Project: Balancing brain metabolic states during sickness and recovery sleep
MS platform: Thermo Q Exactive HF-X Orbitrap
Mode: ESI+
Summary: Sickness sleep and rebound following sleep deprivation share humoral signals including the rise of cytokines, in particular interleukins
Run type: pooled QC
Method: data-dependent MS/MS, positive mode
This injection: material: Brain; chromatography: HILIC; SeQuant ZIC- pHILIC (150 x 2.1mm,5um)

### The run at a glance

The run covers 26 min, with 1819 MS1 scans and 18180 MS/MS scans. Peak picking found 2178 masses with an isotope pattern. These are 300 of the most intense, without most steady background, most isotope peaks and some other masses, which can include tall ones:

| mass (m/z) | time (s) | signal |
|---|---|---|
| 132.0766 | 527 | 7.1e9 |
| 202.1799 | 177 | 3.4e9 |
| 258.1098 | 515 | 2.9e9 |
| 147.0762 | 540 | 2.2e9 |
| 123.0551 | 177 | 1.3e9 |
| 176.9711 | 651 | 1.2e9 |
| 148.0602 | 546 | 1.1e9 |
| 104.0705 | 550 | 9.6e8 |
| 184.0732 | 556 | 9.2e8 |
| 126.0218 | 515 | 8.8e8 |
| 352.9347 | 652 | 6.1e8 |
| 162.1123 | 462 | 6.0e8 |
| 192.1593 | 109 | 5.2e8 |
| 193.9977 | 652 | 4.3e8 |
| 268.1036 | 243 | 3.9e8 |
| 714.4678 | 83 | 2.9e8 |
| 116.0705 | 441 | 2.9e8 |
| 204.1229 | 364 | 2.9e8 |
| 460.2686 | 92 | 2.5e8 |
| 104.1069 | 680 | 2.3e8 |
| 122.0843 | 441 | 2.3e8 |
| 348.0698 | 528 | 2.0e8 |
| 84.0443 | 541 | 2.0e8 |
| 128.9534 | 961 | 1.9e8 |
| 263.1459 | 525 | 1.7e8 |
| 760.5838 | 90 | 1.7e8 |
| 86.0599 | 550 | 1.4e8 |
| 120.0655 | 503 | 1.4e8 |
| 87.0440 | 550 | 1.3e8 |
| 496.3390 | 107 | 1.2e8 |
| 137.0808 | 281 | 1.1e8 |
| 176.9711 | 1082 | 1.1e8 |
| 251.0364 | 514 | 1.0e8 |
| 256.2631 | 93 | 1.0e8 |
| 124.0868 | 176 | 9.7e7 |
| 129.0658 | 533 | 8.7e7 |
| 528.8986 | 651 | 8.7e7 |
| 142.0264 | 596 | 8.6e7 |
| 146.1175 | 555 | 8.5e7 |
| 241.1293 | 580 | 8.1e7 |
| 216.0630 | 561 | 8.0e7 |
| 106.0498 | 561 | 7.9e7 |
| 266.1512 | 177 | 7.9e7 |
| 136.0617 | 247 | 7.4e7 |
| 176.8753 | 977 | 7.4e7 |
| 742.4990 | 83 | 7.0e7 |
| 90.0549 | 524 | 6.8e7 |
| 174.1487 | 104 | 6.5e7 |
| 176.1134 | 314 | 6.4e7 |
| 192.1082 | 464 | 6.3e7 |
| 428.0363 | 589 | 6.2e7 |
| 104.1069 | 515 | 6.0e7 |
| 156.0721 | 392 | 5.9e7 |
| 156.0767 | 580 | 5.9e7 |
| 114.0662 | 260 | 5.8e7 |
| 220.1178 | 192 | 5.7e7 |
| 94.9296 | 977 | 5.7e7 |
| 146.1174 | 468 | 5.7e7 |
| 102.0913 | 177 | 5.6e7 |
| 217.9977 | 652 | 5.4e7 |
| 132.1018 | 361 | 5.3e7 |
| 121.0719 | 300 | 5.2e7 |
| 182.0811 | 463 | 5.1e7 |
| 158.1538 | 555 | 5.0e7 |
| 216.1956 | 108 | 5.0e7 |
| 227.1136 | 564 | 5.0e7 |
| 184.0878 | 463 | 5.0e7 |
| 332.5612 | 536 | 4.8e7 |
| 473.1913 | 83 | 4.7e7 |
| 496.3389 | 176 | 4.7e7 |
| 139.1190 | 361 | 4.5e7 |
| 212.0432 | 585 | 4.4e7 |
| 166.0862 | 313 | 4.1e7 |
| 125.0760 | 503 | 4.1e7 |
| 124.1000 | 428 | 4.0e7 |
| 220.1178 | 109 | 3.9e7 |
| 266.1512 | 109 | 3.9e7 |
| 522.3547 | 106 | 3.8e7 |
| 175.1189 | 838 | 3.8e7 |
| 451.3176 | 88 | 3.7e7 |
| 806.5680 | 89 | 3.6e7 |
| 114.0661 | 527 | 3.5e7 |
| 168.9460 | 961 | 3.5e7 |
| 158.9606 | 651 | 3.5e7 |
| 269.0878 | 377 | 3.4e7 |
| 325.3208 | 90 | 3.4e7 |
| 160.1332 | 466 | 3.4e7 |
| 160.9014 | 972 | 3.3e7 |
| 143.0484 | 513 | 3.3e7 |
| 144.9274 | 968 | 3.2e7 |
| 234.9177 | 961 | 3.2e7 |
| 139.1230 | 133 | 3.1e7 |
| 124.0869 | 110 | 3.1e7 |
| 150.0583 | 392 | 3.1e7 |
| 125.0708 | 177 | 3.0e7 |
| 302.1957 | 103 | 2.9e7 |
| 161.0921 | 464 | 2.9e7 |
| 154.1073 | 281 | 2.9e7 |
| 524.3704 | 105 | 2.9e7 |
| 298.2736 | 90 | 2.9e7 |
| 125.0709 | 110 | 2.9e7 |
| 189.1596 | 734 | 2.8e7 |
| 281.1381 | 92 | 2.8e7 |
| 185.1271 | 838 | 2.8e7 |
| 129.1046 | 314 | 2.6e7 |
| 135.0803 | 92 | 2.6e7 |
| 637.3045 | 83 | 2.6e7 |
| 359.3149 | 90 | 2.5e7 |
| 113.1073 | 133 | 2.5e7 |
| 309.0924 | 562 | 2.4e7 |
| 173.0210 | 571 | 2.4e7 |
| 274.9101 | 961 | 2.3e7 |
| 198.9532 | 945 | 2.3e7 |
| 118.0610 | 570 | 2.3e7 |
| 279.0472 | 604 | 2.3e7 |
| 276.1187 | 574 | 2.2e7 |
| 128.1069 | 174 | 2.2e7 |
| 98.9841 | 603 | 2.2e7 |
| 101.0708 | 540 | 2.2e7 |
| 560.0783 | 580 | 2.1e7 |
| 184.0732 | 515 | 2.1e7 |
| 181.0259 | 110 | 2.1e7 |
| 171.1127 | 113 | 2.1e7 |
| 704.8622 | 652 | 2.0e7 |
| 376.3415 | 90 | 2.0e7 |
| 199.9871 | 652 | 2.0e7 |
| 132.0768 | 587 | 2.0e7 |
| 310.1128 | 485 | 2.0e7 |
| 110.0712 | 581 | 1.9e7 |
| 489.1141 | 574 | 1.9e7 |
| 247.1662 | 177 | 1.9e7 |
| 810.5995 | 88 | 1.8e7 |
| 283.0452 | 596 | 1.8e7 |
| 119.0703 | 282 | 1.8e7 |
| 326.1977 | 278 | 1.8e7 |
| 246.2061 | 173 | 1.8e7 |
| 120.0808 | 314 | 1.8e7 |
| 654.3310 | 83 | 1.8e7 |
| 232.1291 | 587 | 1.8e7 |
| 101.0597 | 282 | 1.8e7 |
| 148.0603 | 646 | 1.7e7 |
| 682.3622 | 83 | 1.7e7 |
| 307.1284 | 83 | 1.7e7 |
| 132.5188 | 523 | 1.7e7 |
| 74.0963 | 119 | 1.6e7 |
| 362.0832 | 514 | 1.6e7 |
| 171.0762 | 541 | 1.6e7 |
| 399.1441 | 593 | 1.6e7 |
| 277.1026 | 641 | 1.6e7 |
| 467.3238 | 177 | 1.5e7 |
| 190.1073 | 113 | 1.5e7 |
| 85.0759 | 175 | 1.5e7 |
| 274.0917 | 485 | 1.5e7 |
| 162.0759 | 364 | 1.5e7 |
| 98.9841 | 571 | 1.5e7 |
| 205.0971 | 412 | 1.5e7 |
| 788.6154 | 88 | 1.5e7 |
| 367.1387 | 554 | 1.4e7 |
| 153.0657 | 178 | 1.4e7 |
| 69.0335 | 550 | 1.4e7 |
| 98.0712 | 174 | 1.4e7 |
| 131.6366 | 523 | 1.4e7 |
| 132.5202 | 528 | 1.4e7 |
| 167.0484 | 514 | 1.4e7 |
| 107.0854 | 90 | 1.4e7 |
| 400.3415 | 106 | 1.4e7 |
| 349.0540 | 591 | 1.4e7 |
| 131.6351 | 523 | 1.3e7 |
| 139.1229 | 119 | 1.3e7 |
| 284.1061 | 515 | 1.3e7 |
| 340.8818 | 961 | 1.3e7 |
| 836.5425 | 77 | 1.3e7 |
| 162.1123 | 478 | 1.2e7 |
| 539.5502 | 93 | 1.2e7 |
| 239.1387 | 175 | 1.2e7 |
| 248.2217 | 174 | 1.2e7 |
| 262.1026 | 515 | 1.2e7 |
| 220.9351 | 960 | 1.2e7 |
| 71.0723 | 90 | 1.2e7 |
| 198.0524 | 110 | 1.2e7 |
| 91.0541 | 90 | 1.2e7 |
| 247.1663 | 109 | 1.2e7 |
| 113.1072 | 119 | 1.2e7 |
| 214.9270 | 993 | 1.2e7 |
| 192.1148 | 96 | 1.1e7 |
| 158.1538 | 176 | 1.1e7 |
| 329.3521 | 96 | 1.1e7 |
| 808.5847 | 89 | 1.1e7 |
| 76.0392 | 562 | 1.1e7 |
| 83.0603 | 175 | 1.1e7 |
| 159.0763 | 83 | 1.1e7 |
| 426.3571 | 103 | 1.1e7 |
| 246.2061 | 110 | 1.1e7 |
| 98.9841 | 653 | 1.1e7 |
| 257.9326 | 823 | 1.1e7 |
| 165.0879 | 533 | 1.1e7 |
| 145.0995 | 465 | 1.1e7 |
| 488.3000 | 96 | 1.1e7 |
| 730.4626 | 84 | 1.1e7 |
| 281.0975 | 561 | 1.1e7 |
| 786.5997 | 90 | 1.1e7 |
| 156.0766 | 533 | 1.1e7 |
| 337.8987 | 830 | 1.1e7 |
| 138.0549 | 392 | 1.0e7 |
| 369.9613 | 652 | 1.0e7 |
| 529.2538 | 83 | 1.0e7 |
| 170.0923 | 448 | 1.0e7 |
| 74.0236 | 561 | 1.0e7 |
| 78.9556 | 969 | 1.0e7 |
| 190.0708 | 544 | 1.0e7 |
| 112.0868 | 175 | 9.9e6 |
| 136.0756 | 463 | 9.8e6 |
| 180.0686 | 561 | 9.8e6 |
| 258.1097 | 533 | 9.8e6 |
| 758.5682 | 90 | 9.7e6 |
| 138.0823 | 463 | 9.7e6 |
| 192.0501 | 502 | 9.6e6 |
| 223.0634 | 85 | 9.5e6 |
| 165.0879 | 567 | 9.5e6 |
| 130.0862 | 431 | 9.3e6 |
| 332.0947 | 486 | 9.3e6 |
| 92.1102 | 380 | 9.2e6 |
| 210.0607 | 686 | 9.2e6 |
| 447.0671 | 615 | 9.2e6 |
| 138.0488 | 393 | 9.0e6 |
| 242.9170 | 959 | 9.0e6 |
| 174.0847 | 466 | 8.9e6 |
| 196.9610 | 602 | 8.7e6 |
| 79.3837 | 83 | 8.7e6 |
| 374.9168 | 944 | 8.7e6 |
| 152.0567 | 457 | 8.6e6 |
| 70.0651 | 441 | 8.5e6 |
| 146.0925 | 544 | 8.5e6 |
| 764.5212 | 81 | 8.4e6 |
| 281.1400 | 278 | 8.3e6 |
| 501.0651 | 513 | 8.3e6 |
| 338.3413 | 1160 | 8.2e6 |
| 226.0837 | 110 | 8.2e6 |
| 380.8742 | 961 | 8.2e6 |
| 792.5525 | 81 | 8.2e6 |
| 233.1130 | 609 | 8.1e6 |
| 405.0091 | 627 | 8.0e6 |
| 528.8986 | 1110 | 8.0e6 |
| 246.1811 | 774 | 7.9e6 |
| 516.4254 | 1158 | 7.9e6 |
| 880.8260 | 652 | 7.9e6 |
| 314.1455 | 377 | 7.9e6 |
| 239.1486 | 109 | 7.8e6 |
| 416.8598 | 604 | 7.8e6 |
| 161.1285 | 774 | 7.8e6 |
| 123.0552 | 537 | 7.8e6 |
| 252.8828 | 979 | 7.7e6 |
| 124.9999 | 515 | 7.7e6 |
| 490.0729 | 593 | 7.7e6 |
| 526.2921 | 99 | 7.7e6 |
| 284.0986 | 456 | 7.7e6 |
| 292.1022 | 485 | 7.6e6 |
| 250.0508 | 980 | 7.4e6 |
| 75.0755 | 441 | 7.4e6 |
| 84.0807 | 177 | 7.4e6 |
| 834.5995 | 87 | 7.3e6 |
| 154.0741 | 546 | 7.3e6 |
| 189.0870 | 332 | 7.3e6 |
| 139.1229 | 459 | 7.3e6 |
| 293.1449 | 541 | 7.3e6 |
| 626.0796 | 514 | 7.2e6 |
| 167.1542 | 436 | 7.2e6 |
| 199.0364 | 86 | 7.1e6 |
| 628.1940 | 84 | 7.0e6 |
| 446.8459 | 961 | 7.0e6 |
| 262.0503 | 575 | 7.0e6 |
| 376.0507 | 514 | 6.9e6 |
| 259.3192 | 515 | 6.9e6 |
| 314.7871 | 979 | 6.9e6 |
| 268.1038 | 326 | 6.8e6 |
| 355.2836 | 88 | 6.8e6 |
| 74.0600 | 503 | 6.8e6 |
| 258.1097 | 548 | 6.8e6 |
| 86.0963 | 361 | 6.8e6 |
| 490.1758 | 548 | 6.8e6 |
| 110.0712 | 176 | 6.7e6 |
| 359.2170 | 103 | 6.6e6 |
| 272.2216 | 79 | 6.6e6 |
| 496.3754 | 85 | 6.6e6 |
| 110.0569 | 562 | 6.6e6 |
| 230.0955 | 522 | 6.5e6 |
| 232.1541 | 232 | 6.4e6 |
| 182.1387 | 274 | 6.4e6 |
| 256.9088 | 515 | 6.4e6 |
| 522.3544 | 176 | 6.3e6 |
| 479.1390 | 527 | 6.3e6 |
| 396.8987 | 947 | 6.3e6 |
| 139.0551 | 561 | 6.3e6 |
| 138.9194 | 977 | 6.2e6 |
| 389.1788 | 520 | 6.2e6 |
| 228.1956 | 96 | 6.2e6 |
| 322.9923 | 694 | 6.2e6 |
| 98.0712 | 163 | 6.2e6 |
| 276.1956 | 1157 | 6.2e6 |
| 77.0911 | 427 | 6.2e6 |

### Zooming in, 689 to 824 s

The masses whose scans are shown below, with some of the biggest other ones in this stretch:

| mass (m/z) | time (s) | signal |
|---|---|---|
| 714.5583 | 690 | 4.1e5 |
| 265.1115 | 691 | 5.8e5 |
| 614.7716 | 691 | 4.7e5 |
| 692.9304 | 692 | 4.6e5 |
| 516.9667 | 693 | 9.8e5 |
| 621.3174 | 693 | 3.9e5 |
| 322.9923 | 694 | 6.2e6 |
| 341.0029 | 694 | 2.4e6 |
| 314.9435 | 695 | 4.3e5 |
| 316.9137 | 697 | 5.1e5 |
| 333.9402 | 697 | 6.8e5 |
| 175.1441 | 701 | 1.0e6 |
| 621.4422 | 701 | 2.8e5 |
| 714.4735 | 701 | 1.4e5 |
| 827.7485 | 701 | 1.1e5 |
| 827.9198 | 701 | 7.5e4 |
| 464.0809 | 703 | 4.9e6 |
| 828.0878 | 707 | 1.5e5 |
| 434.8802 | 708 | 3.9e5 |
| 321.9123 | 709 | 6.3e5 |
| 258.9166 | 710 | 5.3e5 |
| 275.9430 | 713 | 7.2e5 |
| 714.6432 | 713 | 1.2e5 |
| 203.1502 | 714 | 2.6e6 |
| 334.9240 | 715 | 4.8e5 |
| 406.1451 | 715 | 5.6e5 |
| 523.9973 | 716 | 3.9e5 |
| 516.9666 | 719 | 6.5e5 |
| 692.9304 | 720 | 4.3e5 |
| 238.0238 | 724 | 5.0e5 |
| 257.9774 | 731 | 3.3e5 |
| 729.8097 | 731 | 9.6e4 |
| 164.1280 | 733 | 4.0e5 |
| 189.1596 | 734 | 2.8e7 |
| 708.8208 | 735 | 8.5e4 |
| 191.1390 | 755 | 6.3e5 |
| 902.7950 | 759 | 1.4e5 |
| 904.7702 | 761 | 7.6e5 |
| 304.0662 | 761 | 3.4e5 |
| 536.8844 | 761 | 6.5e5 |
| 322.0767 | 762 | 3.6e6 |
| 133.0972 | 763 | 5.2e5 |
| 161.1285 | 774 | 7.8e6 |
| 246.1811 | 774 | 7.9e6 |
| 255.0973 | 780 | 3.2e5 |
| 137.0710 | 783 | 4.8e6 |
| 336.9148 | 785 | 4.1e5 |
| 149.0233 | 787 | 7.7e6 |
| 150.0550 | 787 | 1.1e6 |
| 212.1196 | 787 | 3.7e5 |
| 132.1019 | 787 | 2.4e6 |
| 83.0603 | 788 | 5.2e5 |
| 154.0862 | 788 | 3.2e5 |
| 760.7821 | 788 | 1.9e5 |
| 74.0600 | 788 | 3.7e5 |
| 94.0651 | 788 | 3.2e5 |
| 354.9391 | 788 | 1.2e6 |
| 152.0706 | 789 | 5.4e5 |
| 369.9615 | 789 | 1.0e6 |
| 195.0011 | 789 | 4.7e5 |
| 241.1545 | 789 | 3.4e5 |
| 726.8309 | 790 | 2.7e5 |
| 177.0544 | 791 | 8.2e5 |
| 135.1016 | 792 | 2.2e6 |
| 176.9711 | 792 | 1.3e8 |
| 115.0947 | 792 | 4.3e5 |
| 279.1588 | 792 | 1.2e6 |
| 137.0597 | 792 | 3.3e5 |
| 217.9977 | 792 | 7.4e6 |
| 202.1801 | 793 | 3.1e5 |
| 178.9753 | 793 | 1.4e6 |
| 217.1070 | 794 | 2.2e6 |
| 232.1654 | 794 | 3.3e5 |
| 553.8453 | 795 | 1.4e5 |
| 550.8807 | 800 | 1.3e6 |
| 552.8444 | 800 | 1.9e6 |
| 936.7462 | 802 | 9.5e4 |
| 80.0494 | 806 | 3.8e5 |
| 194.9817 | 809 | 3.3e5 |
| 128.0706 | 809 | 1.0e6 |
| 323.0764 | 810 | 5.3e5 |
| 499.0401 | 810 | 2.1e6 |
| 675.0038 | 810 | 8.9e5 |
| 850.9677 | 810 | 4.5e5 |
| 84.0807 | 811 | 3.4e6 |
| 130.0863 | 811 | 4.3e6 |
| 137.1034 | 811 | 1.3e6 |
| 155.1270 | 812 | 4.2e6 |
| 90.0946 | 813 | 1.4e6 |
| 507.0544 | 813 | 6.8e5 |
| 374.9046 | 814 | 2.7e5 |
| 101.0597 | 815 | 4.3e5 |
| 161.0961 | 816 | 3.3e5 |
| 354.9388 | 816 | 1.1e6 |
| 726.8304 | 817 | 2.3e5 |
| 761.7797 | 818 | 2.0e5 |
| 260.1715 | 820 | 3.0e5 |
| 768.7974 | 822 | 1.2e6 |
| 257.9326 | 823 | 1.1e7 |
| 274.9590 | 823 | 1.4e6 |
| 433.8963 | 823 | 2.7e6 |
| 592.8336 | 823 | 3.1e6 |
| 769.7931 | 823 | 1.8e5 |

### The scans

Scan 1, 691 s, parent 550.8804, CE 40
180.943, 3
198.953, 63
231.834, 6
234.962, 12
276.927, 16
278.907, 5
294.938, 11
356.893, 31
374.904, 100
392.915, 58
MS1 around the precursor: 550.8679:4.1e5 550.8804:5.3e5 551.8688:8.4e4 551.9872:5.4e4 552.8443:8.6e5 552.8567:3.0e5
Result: Likely inorganic or metal-containing ion. Estimated probability 0.80.

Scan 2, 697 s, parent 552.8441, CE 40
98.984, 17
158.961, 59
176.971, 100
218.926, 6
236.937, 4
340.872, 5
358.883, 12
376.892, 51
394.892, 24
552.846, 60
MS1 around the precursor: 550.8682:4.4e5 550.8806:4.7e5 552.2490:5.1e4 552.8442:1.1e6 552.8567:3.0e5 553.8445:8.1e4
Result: Likely inorganic or metal-containing ion. Estimated probability 0.80.

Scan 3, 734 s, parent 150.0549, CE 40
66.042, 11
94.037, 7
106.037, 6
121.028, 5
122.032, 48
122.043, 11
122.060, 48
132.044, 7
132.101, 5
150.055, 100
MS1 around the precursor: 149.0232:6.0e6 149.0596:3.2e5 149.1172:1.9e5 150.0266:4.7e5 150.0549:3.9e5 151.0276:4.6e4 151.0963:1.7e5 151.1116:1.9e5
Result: The ion is C8H8NO2+. The spectrum may be mixed.

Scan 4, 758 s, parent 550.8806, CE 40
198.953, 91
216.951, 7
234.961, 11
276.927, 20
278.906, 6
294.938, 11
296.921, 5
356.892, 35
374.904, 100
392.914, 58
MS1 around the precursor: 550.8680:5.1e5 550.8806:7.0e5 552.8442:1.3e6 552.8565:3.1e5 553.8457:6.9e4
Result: Likely inorganic or metal-containing ion. Estimated probability 0.80.

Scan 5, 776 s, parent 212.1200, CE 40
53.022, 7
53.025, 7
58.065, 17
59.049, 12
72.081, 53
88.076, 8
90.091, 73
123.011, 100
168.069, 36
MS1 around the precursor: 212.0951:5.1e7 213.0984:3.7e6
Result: Fragments with one fitting formula: 72.081 C4H10N+, 58.065 C3H8N+. Formula: undetermined. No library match. The spectrum may be mixed.

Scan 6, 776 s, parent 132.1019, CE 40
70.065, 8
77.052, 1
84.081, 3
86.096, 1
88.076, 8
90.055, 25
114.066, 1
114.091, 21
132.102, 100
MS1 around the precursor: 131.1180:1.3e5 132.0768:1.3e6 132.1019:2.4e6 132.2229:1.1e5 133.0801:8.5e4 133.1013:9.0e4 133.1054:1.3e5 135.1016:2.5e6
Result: Tentatively 4-(2-Hydroxyethyl)morpholine, OCCN1CCOCC1 or a related isomer (C6H13NO2, [M+H]+). Estimated probability 0.52.
Annotated peaks: 70.065: C4H8N+ | 84.081: C5H10N+ | 86.096: C5H12N+ | 88.076: C4H10NO+ | 90.055: C3H8NO2+ | 114.091: C6H12NO+ | 132.102: C6H14NO2+ precursor

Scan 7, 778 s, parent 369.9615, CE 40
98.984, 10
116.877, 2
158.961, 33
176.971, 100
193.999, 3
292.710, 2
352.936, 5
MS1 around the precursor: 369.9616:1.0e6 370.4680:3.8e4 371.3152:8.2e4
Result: Likely inorganic or metal-containing ion. Estimated probability 0.80.

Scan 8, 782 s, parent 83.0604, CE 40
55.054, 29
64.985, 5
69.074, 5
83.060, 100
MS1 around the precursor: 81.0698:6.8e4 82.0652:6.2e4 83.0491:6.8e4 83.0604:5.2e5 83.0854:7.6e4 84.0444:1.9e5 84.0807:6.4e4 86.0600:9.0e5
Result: The ion is C4H7N2+.

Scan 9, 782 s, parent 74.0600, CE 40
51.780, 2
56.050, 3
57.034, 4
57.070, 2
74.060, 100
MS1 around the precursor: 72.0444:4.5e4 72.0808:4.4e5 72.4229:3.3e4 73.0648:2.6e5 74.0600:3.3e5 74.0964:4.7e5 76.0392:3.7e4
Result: C3H8NO+; most likely C3H7NO as [M+H]+. No structure assigned. Estimated probability 0.96. The spectrum may be mixed.
Possible structures for C3H7NO [M+H]+ (probability): Propanamide, CCC(N)=O (0.20) | Aminoacetone, CC(=O)CN (0.20) | other (0.60)
Annotated peaks: 56.050: C3H6N+ | 57.034: C3H5O+ | 74.060: C3H8NO+ precursor

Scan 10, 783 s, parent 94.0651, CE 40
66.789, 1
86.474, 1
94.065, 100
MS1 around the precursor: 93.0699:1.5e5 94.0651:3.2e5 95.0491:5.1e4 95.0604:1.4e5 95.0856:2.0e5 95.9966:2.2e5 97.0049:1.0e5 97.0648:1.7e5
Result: The ion is C6H8N+. Possibly formed in the source.

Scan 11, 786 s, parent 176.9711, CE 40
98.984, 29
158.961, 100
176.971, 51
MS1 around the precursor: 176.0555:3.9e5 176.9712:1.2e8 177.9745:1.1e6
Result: [M+H]+ of CH6O6P2; best candidate, uncertain: Medronic acid, O=P(O)(O)CP(=O)(O)O. Estimated probability 0.51. Class: Organic phosphonic acids and derivatives.
Possible structures for CH6O6P2 [M+H]+ (probability): Medronic acid, O=P(O)(O)CP(=O)(O)O (0.51) | other (0.49)
Annotated peaks: 158.961: CH5O5P2+ | 176.971: CH7O6P2+ precursor

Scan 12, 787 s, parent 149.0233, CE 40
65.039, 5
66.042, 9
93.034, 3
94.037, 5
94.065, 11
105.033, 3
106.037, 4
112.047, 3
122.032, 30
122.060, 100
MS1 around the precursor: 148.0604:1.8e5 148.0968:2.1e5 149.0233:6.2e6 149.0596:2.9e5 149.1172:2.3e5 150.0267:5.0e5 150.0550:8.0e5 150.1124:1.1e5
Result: Tentative composition C8H5O3+. Some main peaks are unassigned, so the spectrum may be mixed.

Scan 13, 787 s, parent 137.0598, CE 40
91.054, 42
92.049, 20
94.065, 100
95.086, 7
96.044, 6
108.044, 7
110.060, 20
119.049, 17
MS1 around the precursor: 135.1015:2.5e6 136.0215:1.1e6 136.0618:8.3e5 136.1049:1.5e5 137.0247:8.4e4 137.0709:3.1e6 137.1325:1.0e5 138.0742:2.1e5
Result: C8H9O2+; most likely C8H8O2 as [M+H]+. No structure assigned. The spectrum may be mixed.

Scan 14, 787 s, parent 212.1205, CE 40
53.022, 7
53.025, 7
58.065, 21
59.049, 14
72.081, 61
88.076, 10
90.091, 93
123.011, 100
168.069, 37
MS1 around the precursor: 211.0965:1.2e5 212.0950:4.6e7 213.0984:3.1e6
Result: Fragments with one fitting formula: 72.081 C4H10N+, 58.065 C3H8N+. Formula: undetermined. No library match. The spectrum may be mixed.

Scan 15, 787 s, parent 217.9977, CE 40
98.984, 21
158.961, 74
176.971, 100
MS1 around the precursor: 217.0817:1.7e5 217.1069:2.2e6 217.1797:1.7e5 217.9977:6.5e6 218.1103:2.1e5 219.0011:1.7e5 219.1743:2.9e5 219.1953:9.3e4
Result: Tentative composition C3H10NO6P2+. Estimated probability 0.68. Class: Organic phosphonic acids and derivatives.
Annotated peaks: 158.961: CH5O5P2+ | 176.971: CH7O6P2+

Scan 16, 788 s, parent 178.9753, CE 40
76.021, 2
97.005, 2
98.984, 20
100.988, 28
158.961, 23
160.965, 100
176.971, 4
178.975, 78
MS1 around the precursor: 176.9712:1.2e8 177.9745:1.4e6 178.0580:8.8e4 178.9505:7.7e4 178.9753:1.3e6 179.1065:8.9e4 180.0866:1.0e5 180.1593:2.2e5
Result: Likely inorganic or metal-containing ion. Estimated probability 0.80.

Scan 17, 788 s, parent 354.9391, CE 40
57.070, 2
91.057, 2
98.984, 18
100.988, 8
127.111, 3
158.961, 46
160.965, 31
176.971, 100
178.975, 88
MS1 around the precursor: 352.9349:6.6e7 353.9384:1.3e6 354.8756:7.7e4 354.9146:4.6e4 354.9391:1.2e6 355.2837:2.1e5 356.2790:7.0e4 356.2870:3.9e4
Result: Likely inorganic or metal-containing ion. Estimated probability 0.80.

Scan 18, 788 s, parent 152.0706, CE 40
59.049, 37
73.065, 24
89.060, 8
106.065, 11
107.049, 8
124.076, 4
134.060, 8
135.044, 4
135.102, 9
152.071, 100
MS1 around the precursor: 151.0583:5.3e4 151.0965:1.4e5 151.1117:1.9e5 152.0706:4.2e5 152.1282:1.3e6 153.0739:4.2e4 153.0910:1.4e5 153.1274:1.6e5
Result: The ion is C8H10NO2+. Estimated probability 1.00.
Annotated peaks: 59.049: C3H7O+ | 106.065: C7H8N+ | 107.049: C7H7O+ | 124.076: C7H10NO+ | 134.060: C8H8NO+ | 135.044: C8H7O2+ | 152.071: C8H10NO2+ precursor

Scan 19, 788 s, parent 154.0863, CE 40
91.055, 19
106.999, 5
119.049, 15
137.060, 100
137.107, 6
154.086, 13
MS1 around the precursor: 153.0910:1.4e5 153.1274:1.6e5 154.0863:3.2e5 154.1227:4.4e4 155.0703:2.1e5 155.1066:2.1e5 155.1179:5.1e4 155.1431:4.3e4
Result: The ion is C8H12NO2+. Estimated probability 1.00.
Annotated peaks: 91.055: C7H7+ | 119.049: C8H7O+ | 137.060: C8H9O2+ | 154.086: C8H12NO2+ precursor

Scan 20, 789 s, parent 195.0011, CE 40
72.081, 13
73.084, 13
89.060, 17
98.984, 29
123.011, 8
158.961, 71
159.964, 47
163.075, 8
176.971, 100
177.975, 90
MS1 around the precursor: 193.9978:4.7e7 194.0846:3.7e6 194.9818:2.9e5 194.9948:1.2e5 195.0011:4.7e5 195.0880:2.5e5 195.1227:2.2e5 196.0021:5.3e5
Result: The ion is CH10NO6P2+. What was isolated is the M+1 isotope of that ion. The spectrum may be mixed.

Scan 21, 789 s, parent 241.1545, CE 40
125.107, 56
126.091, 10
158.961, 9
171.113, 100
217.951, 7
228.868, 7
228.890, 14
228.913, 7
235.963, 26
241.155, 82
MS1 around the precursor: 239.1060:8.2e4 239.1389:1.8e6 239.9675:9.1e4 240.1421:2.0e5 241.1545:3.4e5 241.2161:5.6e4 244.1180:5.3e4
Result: Tentative composition C12H21N2O3+. Estimated probability 0.64.
Annotated peaks: 125.107: C7H13N2+ | 126.091: C7H12NO+ | 171.113: C8H15N2O2+ | 241.155: C12H21N2O3+ precursor

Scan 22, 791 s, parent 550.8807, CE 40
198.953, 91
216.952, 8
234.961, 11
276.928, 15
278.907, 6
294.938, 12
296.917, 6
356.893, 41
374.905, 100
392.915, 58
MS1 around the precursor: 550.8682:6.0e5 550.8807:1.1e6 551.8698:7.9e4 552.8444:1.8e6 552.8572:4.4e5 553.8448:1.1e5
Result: Likely inorganic or metal-containing ion. Estimated probability 0.80.

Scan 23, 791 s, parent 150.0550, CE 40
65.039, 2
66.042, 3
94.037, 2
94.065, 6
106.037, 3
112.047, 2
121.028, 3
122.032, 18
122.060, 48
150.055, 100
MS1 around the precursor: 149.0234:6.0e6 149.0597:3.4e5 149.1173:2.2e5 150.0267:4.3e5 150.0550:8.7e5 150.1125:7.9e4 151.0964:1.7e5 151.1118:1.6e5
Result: The ion is C8H8NO2+. Estimated probability 0.99.
Annotated peaks: 65.039: C5H5+ | 94.065: C6H8N+ | 121.028: C7H5O2+ | 122.060: C7H8NO+ | 150.055: C8H8NO2+ precursor

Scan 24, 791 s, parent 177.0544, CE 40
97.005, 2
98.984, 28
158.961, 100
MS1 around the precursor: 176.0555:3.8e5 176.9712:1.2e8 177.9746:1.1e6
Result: Likely calcium adduct ion: CaC4H13N2O3+. Estimated probability 0.64. The spectrum may be mixed.

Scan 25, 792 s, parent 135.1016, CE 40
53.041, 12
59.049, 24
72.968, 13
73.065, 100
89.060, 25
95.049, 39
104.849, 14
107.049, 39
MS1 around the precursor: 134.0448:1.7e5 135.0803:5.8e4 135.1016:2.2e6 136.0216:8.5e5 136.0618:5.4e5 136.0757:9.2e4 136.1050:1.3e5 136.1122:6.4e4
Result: Tentatively 2-(2-Ethoxyethoxy)ethanol, CCOCCOCCO or a related isomer (C6H14O3, [M+H]+). Estimated probability 0.52. Class: Organooxygen compounds.
Possible structures for C6H14O3 [M+H]+ (probability): 2-(2-Ethoxyethoxy)ethanol, CCOCCOCCO (0.45) | other (0.55)
Annotated peaks: 59.049: C3H7O+ | 73.065: C4H9O+ | 89.060: C4H9O2+

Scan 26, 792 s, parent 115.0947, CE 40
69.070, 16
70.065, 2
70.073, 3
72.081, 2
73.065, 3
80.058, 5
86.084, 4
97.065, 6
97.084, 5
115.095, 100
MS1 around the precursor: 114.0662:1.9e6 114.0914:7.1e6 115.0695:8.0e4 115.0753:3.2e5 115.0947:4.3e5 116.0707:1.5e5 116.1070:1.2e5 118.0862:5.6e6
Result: C6H12NO+; most likely C6H11NO as [M+H]+. No structure assigned. What was isolated is the M+1 isotope of that ion. Estimated probability 0.78. The spectrum may be mixed.

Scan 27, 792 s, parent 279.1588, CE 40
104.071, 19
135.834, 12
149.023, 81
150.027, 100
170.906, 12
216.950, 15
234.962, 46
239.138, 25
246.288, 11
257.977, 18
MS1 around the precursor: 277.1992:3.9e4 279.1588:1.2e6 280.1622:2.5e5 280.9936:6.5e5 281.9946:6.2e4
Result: C16H23O4+; most likely C16H22O4 as [M+H]+. No structure assigned. Some main peaks are unassigned, so the spectrum may be mixed.

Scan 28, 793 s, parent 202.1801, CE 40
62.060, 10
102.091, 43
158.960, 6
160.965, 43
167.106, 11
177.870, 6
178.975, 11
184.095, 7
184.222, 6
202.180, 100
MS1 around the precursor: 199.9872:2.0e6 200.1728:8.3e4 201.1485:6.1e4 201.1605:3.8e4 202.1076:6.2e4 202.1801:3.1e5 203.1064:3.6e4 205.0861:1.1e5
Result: [M+H]+ of C11H23NO2, probably 4-Hydroxy-1-(2-hydroxyethyl)-2,2,6,6-tetramethylpiperidine, CC1(C)CC(O)CC(C)(C)N1CCO.

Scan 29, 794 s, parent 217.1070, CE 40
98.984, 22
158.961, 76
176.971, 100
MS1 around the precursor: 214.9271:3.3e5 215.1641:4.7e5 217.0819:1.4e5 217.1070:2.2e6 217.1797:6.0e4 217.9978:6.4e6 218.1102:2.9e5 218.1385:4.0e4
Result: Likely inorganic or metal-containing ion. Estimated probability 0.80.

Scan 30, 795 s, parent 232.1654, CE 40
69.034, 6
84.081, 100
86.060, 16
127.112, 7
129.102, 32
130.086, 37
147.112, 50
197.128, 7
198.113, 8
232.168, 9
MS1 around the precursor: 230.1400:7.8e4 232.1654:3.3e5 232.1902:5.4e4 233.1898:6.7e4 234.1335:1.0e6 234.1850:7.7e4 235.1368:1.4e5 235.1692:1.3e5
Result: C10H22N3O3+; most likely C10H21N3O3 as [M+H]+. No structure assigned. Estimated probability 0.99. Class: Carboxylic acids and derivatives.
Possible structures for C10H21N3O3 [M+H]+ (probability): 2-amino-6-(4-aminobutanoylamino)hexanoic acid, NCCCC(=O)NCCCCC(N)C(=O)O (0.24) | Gamma-Aminobutyryl-lysine, NCCCCC(NC(=O)CCCN)C(=O)O (0.17) | other (0.59)
Annotated peaks: 69.034: C4H5O+ | 84.081: C5H10N+ | 86.060: C4H8NO+ | 127.112: C8H15O+ | 129.102: C6H13N2O+ | 130.086: C6H12NO2+ | 147.112: C6H15N2O2+ | 197.128: C10H17N2O2+ | 232.168: C10H22N3O3+ precursor

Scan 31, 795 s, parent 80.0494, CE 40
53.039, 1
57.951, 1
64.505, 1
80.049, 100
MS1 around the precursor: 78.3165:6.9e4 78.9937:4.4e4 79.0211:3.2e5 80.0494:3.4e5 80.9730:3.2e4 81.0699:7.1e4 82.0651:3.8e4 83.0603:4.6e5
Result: The ion is C5H6N+.

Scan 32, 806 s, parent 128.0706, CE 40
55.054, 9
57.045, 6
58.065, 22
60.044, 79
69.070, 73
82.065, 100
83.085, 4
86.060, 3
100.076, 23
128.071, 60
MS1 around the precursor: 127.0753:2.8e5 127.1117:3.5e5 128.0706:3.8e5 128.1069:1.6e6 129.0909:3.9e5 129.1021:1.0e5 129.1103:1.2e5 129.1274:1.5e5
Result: The ion is C6H10NO2+. Estimated probability 0.99.
Annotated peaks: 55.054: C4H7+ | 58.065: C3H8N+ | 60.044: C2H6NO+ | 69.070: C5H9+ | 82.065: C5H8N+ | 100.076: C5H10NO+ | 128.071: C6H10NO2+ precursor

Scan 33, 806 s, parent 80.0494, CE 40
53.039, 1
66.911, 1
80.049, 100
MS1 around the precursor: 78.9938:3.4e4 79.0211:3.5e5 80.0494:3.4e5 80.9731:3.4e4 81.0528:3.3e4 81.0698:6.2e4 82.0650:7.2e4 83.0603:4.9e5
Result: The ion is C5H6N+. Estimated probability 1.00.
Annotated peaks: 53.039: C4H5+ | 80.049: C5H6N+ precursor

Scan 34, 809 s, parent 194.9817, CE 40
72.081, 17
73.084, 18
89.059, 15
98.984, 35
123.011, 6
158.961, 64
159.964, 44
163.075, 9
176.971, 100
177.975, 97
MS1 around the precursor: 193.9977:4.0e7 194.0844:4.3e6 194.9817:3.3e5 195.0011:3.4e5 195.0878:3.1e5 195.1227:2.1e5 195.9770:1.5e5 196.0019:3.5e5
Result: The ion is CH9O7P2+. Another ion of the same compound would help confirm this. Estimated probability 0.97.
Annotated peaks: 98.984: H4O4P+ | 158.961: CH5O5P2+ | 176.971: CH7O6P2+

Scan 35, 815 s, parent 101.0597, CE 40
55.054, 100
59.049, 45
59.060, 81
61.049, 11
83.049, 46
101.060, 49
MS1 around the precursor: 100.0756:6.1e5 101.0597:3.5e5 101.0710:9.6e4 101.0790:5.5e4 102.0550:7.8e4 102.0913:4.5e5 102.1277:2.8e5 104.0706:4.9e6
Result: C5H9O2+; most likely C5H8O2 as [M+H]+. No structure assigned. Estimated probability 0.96.
Possible structures for C5H8O2 [M+H]+ (probability): 5-valerolactone, O=C1CCCCO1 (0.14) | 4-pentenoic acid, C=CCCC(=O)O (0.08) | Gamma-Valerolactone, CC1CCC(=O)O1 (0.06) | Tiglic acid, CC=C(C)C(=O)O (0.04) | Acetylacetone, CC(=O)CC(C)=O (0.03) | other (0.65)
Annotated peaks: 55.054: C4H7+ | 59.049: C3H7O+ | 83.049: C5H7O+ | 101.060: C5H9O2+ precursor

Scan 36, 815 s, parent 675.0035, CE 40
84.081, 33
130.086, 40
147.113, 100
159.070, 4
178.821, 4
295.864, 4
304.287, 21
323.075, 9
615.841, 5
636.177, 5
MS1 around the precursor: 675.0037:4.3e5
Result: Fragments with one fitting formula: 147.113 C6H15N2O2+, 130.086 C6H12NO2+, 84.081 C5H10N+. Commonly read as 84.081 (lysine or pipecolate immonium), though other structures fit. Formula: undetermined. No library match.

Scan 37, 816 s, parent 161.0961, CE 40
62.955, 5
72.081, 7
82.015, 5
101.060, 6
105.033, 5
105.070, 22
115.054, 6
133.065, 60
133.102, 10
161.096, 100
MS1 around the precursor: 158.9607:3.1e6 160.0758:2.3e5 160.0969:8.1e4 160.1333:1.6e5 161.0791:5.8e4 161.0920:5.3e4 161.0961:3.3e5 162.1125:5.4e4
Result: The ion is C11H13O+. Estimated probability 1.00.
Possible structures for C11H14O2 [M+H-H2O]+ (probability): Ethyl 3-phenylpropionate, CCOC(=O)CCc1ccccc1 (0.23) | other (0.77)
Annotated peaks: 105.033: C7H5O+ | 105.070: C8H9+ | 115.054: C9H7+ | 133.065: C9H9O+ | 133.102: C10H13+ | 161.096: C11H13O+ precursor

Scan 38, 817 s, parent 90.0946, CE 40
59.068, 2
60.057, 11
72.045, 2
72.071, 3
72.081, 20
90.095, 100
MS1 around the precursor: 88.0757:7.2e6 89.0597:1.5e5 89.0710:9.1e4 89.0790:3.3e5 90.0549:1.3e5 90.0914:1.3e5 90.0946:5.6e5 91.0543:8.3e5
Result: Formula: undetermined. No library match.

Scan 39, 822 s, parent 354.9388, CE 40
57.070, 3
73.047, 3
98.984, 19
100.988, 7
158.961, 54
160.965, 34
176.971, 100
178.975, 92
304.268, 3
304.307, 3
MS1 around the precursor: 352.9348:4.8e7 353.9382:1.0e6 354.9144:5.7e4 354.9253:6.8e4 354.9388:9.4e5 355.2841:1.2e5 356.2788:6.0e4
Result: Likely inorganic or metal-containing ion. Estimated probability 0.80.

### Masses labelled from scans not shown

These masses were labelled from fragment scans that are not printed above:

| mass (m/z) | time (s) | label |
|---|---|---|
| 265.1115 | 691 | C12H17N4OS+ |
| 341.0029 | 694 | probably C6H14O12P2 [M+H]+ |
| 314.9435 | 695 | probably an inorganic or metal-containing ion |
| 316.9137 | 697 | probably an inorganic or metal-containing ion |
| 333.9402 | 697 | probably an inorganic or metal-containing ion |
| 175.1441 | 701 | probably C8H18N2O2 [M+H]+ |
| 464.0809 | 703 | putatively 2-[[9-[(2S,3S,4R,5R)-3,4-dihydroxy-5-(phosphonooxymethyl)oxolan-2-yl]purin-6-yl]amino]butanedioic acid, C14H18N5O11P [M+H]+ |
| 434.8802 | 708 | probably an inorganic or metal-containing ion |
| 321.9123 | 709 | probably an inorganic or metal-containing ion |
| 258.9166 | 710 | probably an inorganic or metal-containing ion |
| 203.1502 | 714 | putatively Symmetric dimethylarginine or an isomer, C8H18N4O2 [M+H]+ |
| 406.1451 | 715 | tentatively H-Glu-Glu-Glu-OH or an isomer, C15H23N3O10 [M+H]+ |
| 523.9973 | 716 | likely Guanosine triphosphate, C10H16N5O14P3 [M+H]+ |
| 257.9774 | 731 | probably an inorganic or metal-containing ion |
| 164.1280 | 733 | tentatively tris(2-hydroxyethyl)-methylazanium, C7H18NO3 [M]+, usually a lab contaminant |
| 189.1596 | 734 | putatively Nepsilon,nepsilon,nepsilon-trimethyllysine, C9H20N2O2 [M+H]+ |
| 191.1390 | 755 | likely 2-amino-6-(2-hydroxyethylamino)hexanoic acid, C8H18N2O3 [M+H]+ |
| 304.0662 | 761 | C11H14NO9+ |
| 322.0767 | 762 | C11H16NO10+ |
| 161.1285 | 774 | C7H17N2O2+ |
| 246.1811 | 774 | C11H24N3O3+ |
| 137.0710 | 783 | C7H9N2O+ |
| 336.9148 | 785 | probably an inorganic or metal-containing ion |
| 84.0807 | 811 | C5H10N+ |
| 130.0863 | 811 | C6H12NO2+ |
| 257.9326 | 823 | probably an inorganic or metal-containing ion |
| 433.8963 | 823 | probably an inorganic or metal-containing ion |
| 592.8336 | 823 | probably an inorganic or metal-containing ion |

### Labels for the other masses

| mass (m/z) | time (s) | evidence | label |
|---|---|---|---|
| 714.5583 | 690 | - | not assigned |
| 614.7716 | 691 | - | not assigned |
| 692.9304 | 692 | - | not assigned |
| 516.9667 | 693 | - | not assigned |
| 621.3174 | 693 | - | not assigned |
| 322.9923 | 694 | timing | probably [M+H-H2O]+ of the molecule that gives 341.0029 (C6H14O12P2) |
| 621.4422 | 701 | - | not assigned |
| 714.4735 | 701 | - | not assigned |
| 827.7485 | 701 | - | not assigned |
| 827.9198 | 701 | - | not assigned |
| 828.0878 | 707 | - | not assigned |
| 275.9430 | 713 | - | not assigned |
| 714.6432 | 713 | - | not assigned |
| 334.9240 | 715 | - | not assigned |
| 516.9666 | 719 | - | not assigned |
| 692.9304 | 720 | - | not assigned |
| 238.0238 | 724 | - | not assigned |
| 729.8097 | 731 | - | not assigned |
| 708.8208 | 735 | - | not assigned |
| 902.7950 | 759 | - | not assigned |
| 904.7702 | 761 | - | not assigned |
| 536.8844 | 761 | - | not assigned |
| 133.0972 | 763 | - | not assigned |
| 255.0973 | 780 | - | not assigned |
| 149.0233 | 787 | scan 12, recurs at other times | tentatively C8H5O3+ (the spectrum may be mixed) (perhaps background, or a peak's tail) |
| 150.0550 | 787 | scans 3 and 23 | probably C8H8NO2+ (the spectrum may be mixed) |
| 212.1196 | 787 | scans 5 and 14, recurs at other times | not assigned (perhaps background, or a peak's tail) |
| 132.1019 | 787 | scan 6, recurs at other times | tentatively 4-(2-Hydroxyethyl)morpholine or an isomer, C6H13NO2 [M+H]+, usually a lab contaminant (perhaps background, or a peak's tail) |
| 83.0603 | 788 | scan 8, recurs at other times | probably C4H7N2+ (perhaps background, or a peak's tail) |
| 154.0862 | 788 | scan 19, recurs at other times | C8H12NO2+ (perhaps background, or a peak's tail) |
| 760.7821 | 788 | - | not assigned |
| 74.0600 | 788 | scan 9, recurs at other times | probably C3H7NO [M+H]+ (the spectrum may be mixed) (perhaps background, or a peak's tail) |
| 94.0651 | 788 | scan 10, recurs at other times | probably C6H8N+ (perhaps background, or a peak's tail) |
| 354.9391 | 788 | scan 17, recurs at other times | probably an inorganic or metal-containing ion (perhaps background, or a peak's tail) |
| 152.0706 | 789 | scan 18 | C8H10NO2+ |
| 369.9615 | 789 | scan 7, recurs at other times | probably an inorganic or metal-containing ion (perhaps background, or a peak's tail) |
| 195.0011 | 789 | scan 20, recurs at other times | perhaps an isotope peak of CH10NO6P2+ (perhaps background, or a peak's tail) |
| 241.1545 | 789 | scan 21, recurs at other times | tentatively C12H21N2O3+ (perhaps background, or a peak's tail) |
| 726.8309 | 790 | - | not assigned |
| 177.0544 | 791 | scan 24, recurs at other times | probably a calcium adduct ion (perhaps background, or a peak's tail) |
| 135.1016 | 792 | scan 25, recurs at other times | tentatively 2-(2-Ethoxyethoxy)ethanol or an isomer, C6H14O3 [M+H]+, usually a lab contaminant (perhaps background, or a peak's tail) |
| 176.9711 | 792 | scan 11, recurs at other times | tentatively Medronic acid, CH6O6P2 [M+H]+ (perhaps background, or a peak's tail) |
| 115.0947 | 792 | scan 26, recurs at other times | perhaps an isotope peak of C6H12NO+ (perhaps background, or a peak's tail) |
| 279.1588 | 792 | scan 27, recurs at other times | probably C16H22O4 [M+H]+ (the spectrum may be mixed) (perhaps background, or a peak's tail) |
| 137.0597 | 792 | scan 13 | probably C8H8O2 [M+H]+ (the spectrum may be mixed) |
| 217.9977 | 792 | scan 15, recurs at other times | tentatively C3H10NO6P2+ (perhaps background, or a peak's tail) |
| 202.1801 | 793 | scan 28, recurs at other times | likely 4-Hydroxy-1-(2-hydroxyethyl)-2,2,6,6-tetramethylpiperidine, C11H23NO2 [M+H]+, usually a lab contaminant (perhaps background, or a peak's tail) |
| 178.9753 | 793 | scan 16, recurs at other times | probably an inorganic or metal-containing ion (perhaps background, or a peak's tail) |
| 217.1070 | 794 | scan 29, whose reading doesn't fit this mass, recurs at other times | not assigned (perhaps background, or a peak's tail) |
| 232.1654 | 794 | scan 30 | probably C10H21N3O3 [M+H]+ |
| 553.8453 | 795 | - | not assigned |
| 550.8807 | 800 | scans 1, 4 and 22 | probably an inorganic or metal-containing ion |
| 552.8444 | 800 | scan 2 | probably an inorganic or metal-containing ion |
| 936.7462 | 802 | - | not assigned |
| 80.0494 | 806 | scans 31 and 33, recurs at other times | probably C5H6N+ (perhaps background, or a peak's tail) |
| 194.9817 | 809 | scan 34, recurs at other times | probably CH9O7P2+ (perhaps background, or a peak's tail) |
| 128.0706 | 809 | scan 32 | C6H10NO2+ |
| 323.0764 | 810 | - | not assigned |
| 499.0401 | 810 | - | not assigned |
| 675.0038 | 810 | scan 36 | not assigned |
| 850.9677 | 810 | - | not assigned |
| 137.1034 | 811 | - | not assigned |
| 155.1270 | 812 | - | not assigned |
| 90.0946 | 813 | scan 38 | not assigned |
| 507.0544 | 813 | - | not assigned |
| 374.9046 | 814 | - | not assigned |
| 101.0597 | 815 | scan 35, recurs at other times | probably C5H8O2 [M+H]+ (perhaps background, or a peak's tail) |
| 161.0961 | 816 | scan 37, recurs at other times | C11H13O+ (perhaps background, or a peak's tail) |
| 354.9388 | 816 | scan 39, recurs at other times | probably an inorganic or metal-containing ion (perhaps background, or a peak's tail) |
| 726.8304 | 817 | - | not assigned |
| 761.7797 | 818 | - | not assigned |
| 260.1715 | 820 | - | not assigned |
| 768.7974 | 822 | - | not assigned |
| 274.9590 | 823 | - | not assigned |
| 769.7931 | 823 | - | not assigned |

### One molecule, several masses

- At 694 s, 2 masses probably come from one molecule, C6H14O12P2: 341.0029 [M+H]+ and 322.9923 [M+H-H2O]+.